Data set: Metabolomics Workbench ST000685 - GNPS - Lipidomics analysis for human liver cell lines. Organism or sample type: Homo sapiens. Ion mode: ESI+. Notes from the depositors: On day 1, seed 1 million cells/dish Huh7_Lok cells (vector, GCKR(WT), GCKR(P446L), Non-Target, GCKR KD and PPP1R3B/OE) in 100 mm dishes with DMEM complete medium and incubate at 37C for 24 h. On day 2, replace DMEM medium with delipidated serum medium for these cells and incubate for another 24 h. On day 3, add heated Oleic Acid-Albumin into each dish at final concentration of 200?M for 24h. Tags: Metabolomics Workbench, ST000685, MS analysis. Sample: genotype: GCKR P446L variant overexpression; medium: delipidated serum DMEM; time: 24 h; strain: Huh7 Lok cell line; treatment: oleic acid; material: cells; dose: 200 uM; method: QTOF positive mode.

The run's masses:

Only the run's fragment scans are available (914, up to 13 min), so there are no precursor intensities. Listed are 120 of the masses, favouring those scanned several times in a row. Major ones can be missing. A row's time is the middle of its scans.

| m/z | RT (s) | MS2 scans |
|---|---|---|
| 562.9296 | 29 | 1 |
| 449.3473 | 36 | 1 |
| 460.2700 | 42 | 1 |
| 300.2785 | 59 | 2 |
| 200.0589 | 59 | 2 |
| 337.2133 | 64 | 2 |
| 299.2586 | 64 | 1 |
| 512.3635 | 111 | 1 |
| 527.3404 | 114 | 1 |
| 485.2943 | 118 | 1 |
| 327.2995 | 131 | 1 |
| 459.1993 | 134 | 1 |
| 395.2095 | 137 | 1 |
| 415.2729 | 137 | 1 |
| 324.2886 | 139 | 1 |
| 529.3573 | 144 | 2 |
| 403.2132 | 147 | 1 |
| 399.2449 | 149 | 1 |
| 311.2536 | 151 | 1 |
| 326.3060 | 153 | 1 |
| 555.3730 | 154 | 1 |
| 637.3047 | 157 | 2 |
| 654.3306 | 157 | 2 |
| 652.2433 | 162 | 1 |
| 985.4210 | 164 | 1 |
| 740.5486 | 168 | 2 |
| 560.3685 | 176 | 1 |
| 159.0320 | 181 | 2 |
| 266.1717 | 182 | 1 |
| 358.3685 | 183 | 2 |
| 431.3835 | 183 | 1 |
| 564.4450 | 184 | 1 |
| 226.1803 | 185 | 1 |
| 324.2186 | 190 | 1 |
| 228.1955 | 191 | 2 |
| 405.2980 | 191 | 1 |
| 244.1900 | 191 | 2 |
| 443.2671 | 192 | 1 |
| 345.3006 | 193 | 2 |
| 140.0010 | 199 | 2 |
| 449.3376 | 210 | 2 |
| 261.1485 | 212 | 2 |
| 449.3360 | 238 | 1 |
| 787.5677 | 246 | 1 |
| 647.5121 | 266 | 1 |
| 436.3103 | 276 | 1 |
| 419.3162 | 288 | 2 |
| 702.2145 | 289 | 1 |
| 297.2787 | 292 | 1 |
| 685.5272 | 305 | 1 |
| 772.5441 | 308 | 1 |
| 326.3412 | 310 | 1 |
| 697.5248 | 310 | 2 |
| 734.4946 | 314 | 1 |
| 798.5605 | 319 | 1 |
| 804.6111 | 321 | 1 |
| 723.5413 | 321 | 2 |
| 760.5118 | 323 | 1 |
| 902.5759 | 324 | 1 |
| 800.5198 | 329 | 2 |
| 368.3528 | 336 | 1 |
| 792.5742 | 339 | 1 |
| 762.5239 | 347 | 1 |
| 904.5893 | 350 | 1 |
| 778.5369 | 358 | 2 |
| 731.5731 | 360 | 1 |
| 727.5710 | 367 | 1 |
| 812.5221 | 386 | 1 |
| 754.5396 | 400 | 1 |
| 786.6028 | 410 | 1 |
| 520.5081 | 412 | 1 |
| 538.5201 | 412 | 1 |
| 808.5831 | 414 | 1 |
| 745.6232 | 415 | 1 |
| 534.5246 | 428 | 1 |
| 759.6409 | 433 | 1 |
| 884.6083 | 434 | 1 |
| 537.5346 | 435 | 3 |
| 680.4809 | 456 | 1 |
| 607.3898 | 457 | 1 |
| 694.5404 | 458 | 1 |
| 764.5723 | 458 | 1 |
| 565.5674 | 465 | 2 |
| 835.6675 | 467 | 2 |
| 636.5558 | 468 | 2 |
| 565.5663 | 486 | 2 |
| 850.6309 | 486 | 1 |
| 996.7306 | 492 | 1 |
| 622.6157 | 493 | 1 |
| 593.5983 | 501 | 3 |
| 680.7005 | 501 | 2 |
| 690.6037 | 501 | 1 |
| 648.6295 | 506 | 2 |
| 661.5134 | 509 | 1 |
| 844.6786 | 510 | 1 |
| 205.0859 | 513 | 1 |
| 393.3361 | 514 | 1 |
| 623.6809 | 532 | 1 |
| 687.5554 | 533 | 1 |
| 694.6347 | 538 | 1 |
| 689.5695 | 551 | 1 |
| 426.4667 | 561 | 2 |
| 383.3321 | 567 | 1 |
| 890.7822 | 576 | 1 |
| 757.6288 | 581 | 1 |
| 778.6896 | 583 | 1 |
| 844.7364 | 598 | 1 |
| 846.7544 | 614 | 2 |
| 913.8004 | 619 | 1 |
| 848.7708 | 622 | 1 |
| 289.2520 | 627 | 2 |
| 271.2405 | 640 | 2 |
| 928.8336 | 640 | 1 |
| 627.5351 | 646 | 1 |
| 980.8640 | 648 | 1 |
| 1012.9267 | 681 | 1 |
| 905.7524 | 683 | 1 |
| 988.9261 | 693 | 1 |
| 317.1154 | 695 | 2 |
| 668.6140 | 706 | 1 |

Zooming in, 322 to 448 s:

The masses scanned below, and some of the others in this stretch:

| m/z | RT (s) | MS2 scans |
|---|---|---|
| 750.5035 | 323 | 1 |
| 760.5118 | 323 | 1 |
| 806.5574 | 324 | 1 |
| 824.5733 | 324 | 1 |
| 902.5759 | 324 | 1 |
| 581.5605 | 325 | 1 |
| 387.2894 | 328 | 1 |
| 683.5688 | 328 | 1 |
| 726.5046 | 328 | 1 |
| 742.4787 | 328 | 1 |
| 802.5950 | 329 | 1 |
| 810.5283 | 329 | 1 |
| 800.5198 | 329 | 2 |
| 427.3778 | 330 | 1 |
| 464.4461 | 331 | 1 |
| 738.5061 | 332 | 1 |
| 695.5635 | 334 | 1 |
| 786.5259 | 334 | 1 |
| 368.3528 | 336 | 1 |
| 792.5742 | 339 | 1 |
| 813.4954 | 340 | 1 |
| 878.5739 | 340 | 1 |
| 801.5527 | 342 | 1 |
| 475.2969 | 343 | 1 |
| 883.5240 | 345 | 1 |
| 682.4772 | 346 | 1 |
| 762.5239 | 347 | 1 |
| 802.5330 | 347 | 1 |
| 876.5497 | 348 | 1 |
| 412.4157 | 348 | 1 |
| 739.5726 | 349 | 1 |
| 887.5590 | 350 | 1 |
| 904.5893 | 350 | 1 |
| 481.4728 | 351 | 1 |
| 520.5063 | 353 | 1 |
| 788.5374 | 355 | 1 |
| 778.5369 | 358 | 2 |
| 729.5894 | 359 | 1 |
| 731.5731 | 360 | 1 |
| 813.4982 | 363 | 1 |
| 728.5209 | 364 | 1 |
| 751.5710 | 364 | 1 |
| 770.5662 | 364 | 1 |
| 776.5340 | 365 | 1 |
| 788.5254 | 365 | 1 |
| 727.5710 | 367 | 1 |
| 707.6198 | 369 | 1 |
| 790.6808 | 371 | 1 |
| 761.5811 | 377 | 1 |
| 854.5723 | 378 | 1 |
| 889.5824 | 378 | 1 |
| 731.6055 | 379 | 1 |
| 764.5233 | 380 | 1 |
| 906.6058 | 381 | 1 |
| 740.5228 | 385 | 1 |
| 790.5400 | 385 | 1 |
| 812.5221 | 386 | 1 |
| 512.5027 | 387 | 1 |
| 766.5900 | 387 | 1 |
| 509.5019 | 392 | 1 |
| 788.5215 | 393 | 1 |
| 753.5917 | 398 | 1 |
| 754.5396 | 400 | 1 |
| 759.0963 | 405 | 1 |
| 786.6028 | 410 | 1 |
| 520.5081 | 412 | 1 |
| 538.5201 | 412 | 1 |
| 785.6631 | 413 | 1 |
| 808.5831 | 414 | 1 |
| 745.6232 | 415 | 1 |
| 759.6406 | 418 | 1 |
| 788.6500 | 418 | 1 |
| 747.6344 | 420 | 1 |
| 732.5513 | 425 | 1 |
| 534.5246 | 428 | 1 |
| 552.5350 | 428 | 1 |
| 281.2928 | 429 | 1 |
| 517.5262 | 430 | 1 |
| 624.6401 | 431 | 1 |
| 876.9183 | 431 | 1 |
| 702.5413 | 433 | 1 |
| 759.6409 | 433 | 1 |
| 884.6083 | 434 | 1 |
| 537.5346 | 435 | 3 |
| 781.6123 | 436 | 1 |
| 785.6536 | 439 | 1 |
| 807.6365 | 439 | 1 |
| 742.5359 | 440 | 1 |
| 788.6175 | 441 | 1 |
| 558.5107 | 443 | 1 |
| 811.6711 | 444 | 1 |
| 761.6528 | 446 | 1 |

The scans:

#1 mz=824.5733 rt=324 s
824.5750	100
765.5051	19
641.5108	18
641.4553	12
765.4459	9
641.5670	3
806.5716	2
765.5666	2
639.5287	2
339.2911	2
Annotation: Assigned product ions: 765.5051 C41H75NaO9P+, 641.5670 C39H77O6+. Tentatively the lipid PC 36:2;O (C44H84NO9P, [M+Na]+).

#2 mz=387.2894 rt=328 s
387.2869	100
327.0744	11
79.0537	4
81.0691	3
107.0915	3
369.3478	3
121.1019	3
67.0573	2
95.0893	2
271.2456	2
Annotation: Fragments: 121.1019 C9H13+, 81.0691 C6H9+, 79.0537 C6H7+. Ion formula probably C25H39O3+.

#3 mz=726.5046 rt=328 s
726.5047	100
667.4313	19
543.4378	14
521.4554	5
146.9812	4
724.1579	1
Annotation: Fragments: 667.4313 C35H65NaO8P+, 146.9812 C2H5NaO4P+. [M+Na]+ of PC 30:1, C38H74NO8P.

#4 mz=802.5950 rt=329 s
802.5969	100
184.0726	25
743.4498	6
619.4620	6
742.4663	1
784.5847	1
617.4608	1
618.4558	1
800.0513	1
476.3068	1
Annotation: Elutes with scan 1, and the two masses fit one molecule, C44H84NO9P, as [M+Na]+ there and [M+H]+ here. So this ion is probably C44H85NO9P+.

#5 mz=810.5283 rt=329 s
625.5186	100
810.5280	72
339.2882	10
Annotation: [M+H]+ of PS 38:5, C44H76NO10P (rule-based lipid annotation).

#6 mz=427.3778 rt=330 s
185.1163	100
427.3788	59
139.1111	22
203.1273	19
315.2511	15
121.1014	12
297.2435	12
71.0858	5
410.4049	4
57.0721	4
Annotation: Fragment formulas: 185.1163 C10H17O3+, 139.1111 C9H15O+, 121.1014 C9H13+. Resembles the [M+H]+ spectrum of Bis(2-ethylhexyl) nonanedioate (CCCCC(CC)COC(=O)CCCCCCCC(=O)OCC(CC)CCCC, m/z 413.3625); the precursor differs by +CH2. Ion C26H51O4+, neutral C26H50O4. Treat the relationship as a lead only.

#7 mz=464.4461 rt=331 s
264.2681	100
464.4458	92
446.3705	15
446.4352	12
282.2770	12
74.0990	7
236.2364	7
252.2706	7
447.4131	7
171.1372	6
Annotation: Peaks explained: 446.4352 C30H56NO+, 264.2681 C18H34N+. Fragments are those of a ceramide. Mass fits Cer 18:1;O2/12:0, C30H59NO3, as [M+H-H2O]+.

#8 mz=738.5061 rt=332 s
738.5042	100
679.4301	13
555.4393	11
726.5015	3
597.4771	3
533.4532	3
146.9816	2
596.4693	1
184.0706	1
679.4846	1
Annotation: Assigned product ions: 679.4301 C36H65NaO8P+, 596.4693 C38H62NO4+, 146.9816 C2H5NaO4P+. Likely formula C39H74NO8P ([M+Na]+, ion C39H74NNaO8P+). Class: Glycerophospholipids.

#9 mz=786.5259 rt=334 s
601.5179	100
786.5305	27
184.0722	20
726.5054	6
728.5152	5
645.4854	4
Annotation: phosphatidylserine; PS 36:3; C42H76NO10P; [M+H]+.

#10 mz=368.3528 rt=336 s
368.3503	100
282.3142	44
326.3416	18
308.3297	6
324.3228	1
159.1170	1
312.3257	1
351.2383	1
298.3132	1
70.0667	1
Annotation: Peaks explained: 326.3416 C21H44NO+, 308.3297 C21H42N+, 282.3142 C19H40N+. Composition C23H46NO2+; not identified further.

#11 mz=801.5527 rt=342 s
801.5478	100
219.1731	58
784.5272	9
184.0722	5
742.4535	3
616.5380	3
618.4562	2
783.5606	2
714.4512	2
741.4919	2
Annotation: Assigned ions: 784.5272 C48H70N3O6+, 219.1731 C15H23O+. Tentatively Irganox 3114, CC(C)(C)c1cc(Cn2c(=O)n(Cc3cc(C(C)(C)C)c(O)c(C(C)(C)C)c3)c(=O)n(Cc3cc(C(C)(C)C)c(O)c(C(C)(C)C)c3)c2=O)cc(C(C)(C)C)c1O (C48H69N3O6, [M+NH4]+). Class: Benzene and substituted derivatives.
Ranked candidates for C48H69N3O6 [M+NH4]+: 61% Irganox 3114, CC(C)(C)c1cc(Cn2c(=O)n(Cc3cc(C(C)(C)C)c(O)c(C(C)(C)C)c3)c(=O)n(Cc3cc(C(C)(C)C)c(O)c(C(C)(C)C)c3)c2=O)cc(C(C)(C)C)c1O; 39% other

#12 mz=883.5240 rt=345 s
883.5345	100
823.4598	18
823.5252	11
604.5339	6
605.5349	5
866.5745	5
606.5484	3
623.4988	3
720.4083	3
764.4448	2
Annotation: Ion formula probably C45H81NaO13P+. Another ion of the same compound would help confirm this.

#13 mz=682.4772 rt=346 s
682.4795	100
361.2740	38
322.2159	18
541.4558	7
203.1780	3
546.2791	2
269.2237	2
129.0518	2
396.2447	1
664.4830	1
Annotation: Fragments: 541.4558 C36H61O3+, 361.2740 C23H37O3+, 322.2159 C22H28NO+, 203.1780 C15H23+. Ion formula probably C38H69NO7P+.

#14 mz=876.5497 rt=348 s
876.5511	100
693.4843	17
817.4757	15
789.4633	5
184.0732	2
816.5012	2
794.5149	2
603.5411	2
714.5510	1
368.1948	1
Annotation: Assigned product ions: 817.4757 C47H71NaO8P+, 794.5149 C47H73NO7P+. Likely formula C50H80NO8P ([M+Na]+, ion C50H80NNaO8P+). Class: Glycerophospholipids.

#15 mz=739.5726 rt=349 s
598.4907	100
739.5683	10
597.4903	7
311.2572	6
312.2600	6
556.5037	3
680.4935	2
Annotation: Likely the lipid SM 35:1;O2 (C40H81N2O6P, [M+Na]+).

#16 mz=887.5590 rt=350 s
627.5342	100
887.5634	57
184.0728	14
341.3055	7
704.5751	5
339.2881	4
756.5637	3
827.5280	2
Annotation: Fragment formulas: 627.5342 C41H71O4+, 341.3055 C21H41O3+. Tentatively the lipid PI 38:4 (C47H83O13P, [M+H]+).

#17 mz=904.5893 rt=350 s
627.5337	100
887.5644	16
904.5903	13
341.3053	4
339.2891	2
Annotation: Comes out with scan 16, and the two masses fit one molecule, C47H83O13P, as [M+H]+ there and [M+NH4]+ here. Fragments: 887.5644 C47H84O13P+, 627.5337 C41H71O4+. phosphatidylinositol; PI 38:4; C47H83O13P; [M+NH4]+. Only the total of carbons and double bonds is known.

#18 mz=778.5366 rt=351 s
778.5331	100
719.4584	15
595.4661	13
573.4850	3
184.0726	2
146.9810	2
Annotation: Peaks explained: 719.4584 C39H69NaO8P+, 146.9810 C2H5NaO4P+. Ion formula probably C42H78NNaO8P+. Class: Glycerophospholipids.

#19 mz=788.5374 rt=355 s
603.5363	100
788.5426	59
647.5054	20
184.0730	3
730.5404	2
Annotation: Ion formula probably C42H79NO10P+. This scan alone may not settle the call.

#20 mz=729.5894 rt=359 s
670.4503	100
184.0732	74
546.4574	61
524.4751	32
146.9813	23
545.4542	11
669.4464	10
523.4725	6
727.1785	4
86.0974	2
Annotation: Ion formula probably C41H82N2O6P+. This scan alone may not settle the call.

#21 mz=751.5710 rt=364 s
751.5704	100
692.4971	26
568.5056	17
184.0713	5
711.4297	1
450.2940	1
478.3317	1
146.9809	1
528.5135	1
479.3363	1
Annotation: [M+Na]+ of SM 36:2;O2, C41H81N2O6P.

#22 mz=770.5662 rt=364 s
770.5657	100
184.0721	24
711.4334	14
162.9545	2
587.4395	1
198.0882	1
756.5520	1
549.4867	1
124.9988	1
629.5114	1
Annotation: Ion formula probably C43H81NO8P+.

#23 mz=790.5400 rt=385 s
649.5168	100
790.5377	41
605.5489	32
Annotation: [M+H]+ of PE 40:7, C45H76NO8P (rule-based lipid annotation).

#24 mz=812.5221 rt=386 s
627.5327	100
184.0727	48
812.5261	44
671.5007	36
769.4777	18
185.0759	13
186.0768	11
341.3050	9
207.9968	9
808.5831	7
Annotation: Appears at about the same time as scan 23, and the two masses fit one molecule, C45H76NO8P, as [M+H]+ there and [M+Na]+ here. So this ion is probably C45H76NNaO8P+.

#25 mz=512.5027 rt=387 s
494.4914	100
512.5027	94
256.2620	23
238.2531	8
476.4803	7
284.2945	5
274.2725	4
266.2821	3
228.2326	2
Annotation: Peaks explained: 494.4914 C32H64NO2+, 476.4803 C32H62NO+, 256.2620 C16H34NO+, 238.2531 C16H32N+. Likely the lipid Cer 32:0;O2 (C32H65NO3, [M+H]+).

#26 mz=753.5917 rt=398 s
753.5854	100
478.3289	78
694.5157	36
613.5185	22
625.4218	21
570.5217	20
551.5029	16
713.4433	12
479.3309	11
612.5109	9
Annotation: Likely the lipid SM 36:1;O2 (C41H83N2O6P, [M+Na]+). This scan alone may not settle the call.

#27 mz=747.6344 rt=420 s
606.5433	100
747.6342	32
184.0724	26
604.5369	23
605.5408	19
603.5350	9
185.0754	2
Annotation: Tentative formulas, best first: C42H88N2O6P+, score 0.21.

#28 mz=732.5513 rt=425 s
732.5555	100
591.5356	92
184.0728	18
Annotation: Fragments: 591.5356 C38H71O4+, 184.0728 C5H15NO4P+. Composition C40H79NO8P+; not identified further. Class: Glycerophospholipids.

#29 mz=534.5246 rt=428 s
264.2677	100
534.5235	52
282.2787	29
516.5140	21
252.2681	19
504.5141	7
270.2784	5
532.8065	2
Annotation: Fragment formulas: 516.5140 C35H66NO+, 504.5141 C34H66NO+, 282.2787 C18H36NO+, 270.2784 C17H36NO+, 264.2677 C18H34N+, 252.2681 C17H34N+. Composition C35H68NO2+; not identified further. Class: Sphingolipids.

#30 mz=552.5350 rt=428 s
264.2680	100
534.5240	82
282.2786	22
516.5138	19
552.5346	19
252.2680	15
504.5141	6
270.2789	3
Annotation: Assigned ions: 534.5240 C35H68NO2+, 264.2680 C18H34N+. The fragments point to ceramide: Cer 18:1;O2/17:0, C35H69NO3, [M+H]+. Double-bond positions are not determined.

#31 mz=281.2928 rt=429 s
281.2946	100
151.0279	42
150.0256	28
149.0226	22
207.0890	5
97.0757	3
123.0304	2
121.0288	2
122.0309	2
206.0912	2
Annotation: Ion formula probably C18H37N2+.

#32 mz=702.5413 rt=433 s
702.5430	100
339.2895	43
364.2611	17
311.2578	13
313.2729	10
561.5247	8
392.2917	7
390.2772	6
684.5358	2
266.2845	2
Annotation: Peaks explained: 561.5247 C37H69O3+, 339.2895 C21H39O3+, 313.2729 C19H37O3+, 311.2578 C19H35O3+. Likely formula C39H76NO7P ([M+H]+, ion C39H77NO7P+). Class: Glycerophospholipids.

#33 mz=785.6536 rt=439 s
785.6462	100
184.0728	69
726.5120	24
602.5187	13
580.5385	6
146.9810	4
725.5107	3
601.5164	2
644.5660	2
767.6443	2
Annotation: [M+H]+ of SM 40:2;O2, C45H89N2O6P.

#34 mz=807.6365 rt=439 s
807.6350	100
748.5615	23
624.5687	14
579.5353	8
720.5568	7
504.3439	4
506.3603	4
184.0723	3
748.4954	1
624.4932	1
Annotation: Appears at about the same time as scan 33, and together they fit one molecule, C45H89N2O6P, as [M+H]+ there and [M+Na]+ here. Assigned ions: 748.5615 C42H80NNaO6P+, 506.3603 C26H53NO6P+. [M+Na]+ of SM 40:2;O2, C45H89N2O6P.

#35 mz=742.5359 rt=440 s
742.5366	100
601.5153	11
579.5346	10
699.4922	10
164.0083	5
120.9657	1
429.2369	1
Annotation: Assigned product ions: 601.5153 C37H70NaO4+, 579.5346 C37H71O4+. Tentatively the lipid PE 34:0 (C39H78NO8P, [M+Na]+).

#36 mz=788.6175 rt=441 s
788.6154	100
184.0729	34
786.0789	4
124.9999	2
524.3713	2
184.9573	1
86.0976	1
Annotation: Peaks explained: 524.3713 C26H55NO7P+, 184.0729 C5H15NO4P+, 124.9999 C2H6O4P+. [M+H]+ of PC 36:1, C44H86NO8P (rule-based lipid annotation). Sum composition; the individual chains are not resolved.

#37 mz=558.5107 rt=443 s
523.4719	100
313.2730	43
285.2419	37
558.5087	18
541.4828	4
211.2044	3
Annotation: Fragments: 541.4828 C33H65O5+, 523.4719 C33H63O4+, 313.2730 C19H37O3+, 285.2419 C17H33O3+. diacylglycerol; DG 14:0_16:0; C33H64O5; [M+NH4]+.

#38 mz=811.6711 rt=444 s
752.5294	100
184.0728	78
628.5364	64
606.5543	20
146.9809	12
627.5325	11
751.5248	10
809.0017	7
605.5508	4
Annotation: Assigned ions: 606.5543 C35H77NO4P+, 184.0728 C5H15NO4P+. Composition C47H92N2O6P+; not identified further.

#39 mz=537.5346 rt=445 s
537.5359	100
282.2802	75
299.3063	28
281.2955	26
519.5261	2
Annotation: Fragment formulas: 299.3063 C18H39N2O+, 282.2802 C18H36NO+, 281.2955 C18H37N2+. Likely formula C34H68N2O2 ([M+H]+, ion C34H69N2O2+). Class: Fatty Acyls.
Ranked candidates for C34H68N2O2 [M+H]+: 62% N-[2-(hexadecanoylamino)ethyl]hexadecanamide, CCCCCCCCCCCCCCCC(=O)NCCNC(=O)CCCCCCCCCCCCCCC; 4% 2-hexyl-N-[2-(2-hexyldecanoylamino)ethyl]decanamide, CCCCCCCCC(CCCCCC)C(=O)NCCNC(=O)C(CCCCCC)CCCCCCCC; 34% other

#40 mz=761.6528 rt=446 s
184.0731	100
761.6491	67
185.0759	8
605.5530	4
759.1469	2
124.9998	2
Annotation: Fragments are those of a sphingomyelin. Mass fits SM 38:0;O2, C43H89N2O6P, as [M+H]+.

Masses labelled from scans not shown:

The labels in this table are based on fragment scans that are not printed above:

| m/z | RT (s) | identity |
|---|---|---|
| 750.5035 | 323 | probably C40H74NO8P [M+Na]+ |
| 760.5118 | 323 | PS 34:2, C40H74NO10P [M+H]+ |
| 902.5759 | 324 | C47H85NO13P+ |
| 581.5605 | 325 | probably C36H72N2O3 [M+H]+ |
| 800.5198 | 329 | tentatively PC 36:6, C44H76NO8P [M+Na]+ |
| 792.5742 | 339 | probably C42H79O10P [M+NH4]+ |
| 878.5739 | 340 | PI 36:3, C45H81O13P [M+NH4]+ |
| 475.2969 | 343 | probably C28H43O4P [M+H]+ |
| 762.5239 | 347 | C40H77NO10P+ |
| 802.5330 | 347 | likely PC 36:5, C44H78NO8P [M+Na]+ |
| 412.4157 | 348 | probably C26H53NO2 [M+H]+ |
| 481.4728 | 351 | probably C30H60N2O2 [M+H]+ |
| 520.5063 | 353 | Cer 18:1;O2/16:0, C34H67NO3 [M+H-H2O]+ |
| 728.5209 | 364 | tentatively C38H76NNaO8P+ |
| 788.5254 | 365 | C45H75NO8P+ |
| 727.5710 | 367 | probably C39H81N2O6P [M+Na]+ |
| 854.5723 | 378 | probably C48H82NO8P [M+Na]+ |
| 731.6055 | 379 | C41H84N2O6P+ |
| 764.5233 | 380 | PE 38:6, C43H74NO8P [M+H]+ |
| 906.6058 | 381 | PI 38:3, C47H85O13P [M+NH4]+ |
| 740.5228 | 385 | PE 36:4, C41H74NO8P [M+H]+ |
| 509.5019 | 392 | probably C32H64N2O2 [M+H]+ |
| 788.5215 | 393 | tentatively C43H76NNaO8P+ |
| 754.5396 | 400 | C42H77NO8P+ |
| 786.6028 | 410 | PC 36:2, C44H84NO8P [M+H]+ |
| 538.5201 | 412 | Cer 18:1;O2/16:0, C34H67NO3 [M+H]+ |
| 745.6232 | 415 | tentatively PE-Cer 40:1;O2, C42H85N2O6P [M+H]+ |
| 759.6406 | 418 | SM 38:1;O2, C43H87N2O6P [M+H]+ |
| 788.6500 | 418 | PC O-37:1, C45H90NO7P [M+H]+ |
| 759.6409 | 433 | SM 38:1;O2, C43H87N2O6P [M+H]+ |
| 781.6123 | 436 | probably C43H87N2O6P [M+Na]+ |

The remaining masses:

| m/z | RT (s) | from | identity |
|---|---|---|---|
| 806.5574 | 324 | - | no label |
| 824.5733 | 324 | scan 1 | tentatively PC 36:2;O, C44H84NO9P [M+Na]+ |
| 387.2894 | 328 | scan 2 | tentatively C25H39O3+ |
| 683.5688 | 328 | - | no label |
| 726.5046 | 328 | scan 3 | PC 30:1, C38H74NO8P [M+Na]+ |
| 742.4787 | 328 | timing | probably [M+K]+ of the molecule that gives 726.5046 (PC 30:1) |
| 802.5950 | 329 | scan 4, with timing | probably [M+H]+ of the molecule that gives 824.5733 (tentatively PC 36:2;O) |
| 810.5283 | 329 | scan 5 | PS 38:5, C44H76NO10P [M+H]+ |
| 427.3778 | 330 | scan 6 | probably C26H50O4 [M+H]+ |
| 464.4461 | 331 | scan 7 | Cer 18:1;O2/12:0, C30H59NO3 [M+H-H2O]+ |
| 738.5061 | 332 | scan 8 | probably C39H74NO8P [M+Na]+ |
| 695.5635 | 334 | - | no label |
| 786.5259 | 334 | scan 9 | PS 36:3, C42H76NO10P [M+H]+ |
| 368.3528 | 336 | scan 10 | C23H46NO2+ |
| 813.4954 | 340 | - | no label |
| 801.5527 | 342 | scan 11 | tentatively Irganox 3114, C48H69N3O6 [M+NH4]+, usually a lab contaminant |
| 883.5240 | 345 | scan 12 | tentatively C45H81NaO13P+ |
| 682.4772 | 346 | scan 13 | tentatively C38H69NO7P+ |
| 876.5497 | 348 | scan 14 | probably C50H80NO8P [M+Na]+ |
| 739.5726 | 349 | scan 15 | likely SM 35:1;O2, C40H81N2O6P [M+Na]+ |
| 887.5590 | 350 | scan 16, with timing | probably [M+H]+ of the molecule that gives 904.5893 (PI 38:4) |
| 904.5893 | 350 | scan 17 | PI 38:4, C47H83O13P [M+NH4]+ |
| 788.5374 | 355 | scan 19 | tentatively C42H79NO10P+ |
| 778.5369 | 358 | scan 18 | tentatively C42H78NNaO8P+ |
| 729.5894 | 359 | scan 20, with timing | probably [M+H]+ of the molecule that gives 751.5710 (SM 36:2;O2) |
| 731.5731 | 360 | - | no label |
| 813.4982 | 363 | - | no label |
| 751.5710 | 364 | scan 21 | SM 36:2;O2, C41H81N2O6P [M+Na]+ |
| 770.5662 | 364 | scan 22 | tentatively C43H81NO8P+ |
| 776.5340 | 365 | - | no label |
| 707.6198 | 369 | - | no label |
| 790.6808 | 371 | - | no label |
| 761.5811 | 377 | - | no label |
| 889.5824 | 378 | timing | probably [M+H]+ of the molecule that gives 906.6058 (PI 38:3) |
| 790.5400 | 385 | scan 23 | PE 40:7, C45H76NO8P [M+H]+ |
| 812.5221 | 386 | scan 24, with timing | probably [M+Na]+ of the molecule that gives 790.5400 (PE 40:7) |
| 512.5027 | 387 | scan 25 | likely Cer 32:0;O2, C32H65NO3 [M+H]+ |
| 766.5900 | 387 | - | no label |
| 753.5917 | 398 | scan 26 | likely SM 36:1;O2, C41H83N2O6P [M+Na]+ |
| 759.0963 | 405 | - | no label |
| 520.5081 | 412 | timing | probably [M+H-H2O]+ of the molecule that gives 538.5201 (Cer 18:1;O2/16:0) |
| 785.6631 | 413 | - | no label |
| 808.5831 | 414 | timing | probably [M+Na]+ of the molecule that gives 786.6028 (PC 36:2) |
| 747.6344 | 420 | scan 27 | no label |
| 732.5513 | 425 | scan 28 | C40H79NO8P+ |
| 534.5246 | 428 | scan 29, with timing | probably [M+H-H2O]+ of the molecule that gives 552.5350 (Cer 18:1;O2/17:0) |
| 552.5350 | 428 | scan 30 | Cer 18:1;O2/17:0, C35H69NO3 [M+H]+ |
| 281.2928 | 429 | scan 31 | tentatively C18H37N2+ |
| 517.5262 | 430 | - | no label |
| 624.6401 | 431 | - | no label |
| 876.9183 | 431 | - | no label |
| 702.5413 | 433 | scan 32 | probably C39H76NO7P [M+H]+ |
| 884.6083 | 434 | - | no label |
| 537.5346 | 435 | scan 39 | probably C34H68N2O2 [M+H]+ |
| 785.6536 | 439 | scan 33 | SM 40:2;O2, C45H89N2O6P [M+H]+ |
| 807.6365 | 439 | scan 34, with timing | probably [M+Na]+ of the molecule that gives 785.6536 (SM 40:2;O2) |
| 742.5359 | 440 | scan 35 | tentatively PE 34:0, C39H78NO8P [M+Na]+ |
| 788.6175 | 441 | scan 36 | PC 36:1, C44H86NO8P [M+H]+ |
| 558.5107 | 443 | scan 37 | DG 14:0_16:0, C33H64O5 [M+NH4]+ |
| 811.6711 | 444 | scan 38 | probably C47H92N2O6P+ |
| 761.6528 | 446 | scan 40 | SM 38:0;O2, C43H89N2O6P [M+H]+ |

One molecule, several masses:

- At 324 s, 2 masses probably come from one molecule, tentatively PC 36:2;O (C44H84NO9P): 824.5733 [M+Na]+ and 802.5950 [M+H]+.
- At 328 s, 2 masses probably come from one molecule, PC 30:1 (C38H74NO8P): 726.5046 [M+Na]+ and 742.4787 [M+K]+.
- At 350 s, 2 masses probably come from one molecule, PI 38:4 (C47H83O13P): 904.5893 [M+NH4]+ and 887.5590 [M+H]+.
- At 364 s, 2 masses probably come from one molecule, SM 36:2;O2 (C41H81N2O6P): 751.5710 [M+Na]+ and 729.5894 [M+H]+.
- At 381 s, 2 masses probably come from one molecule, PI 38:3 (C47H85O13P): 906.6058 [M+NH4]+ and 889.5824 [M+H]+.
- At 385 s, 2 masses probably come from one molecule, PE 40:7 (C45H76NO8P): 790.5400 [M+H]+ and 812.5221 [M+Na]+.
- At 410 s, 2 masses probably come from one molecule, PC 36:2 (C44H84NO8P): 786.6028 [M+H]+ and 808.5831 [M+Na]+.
- At 412 s, 2 masses probably come from one molecule, Cer 18:1;O2/16:0 (C34H67NO3): 538.5201 [M+H]+ and 520.5081 [M+H-H2O]+.
- At 428 s, 2 masses probably come from one molecule, Cer 18:1;O2/17:0 (C35H69NO3): 552.5350 [M+H]+ and 534.5246 [M+H-H2O]+.
- At 439 s, 2 masses probably come from one molecule, SM 40:2;O2 (C45H89N2O6P): 785.6536 [M+H]+ and 807.6365 [M+Na]+.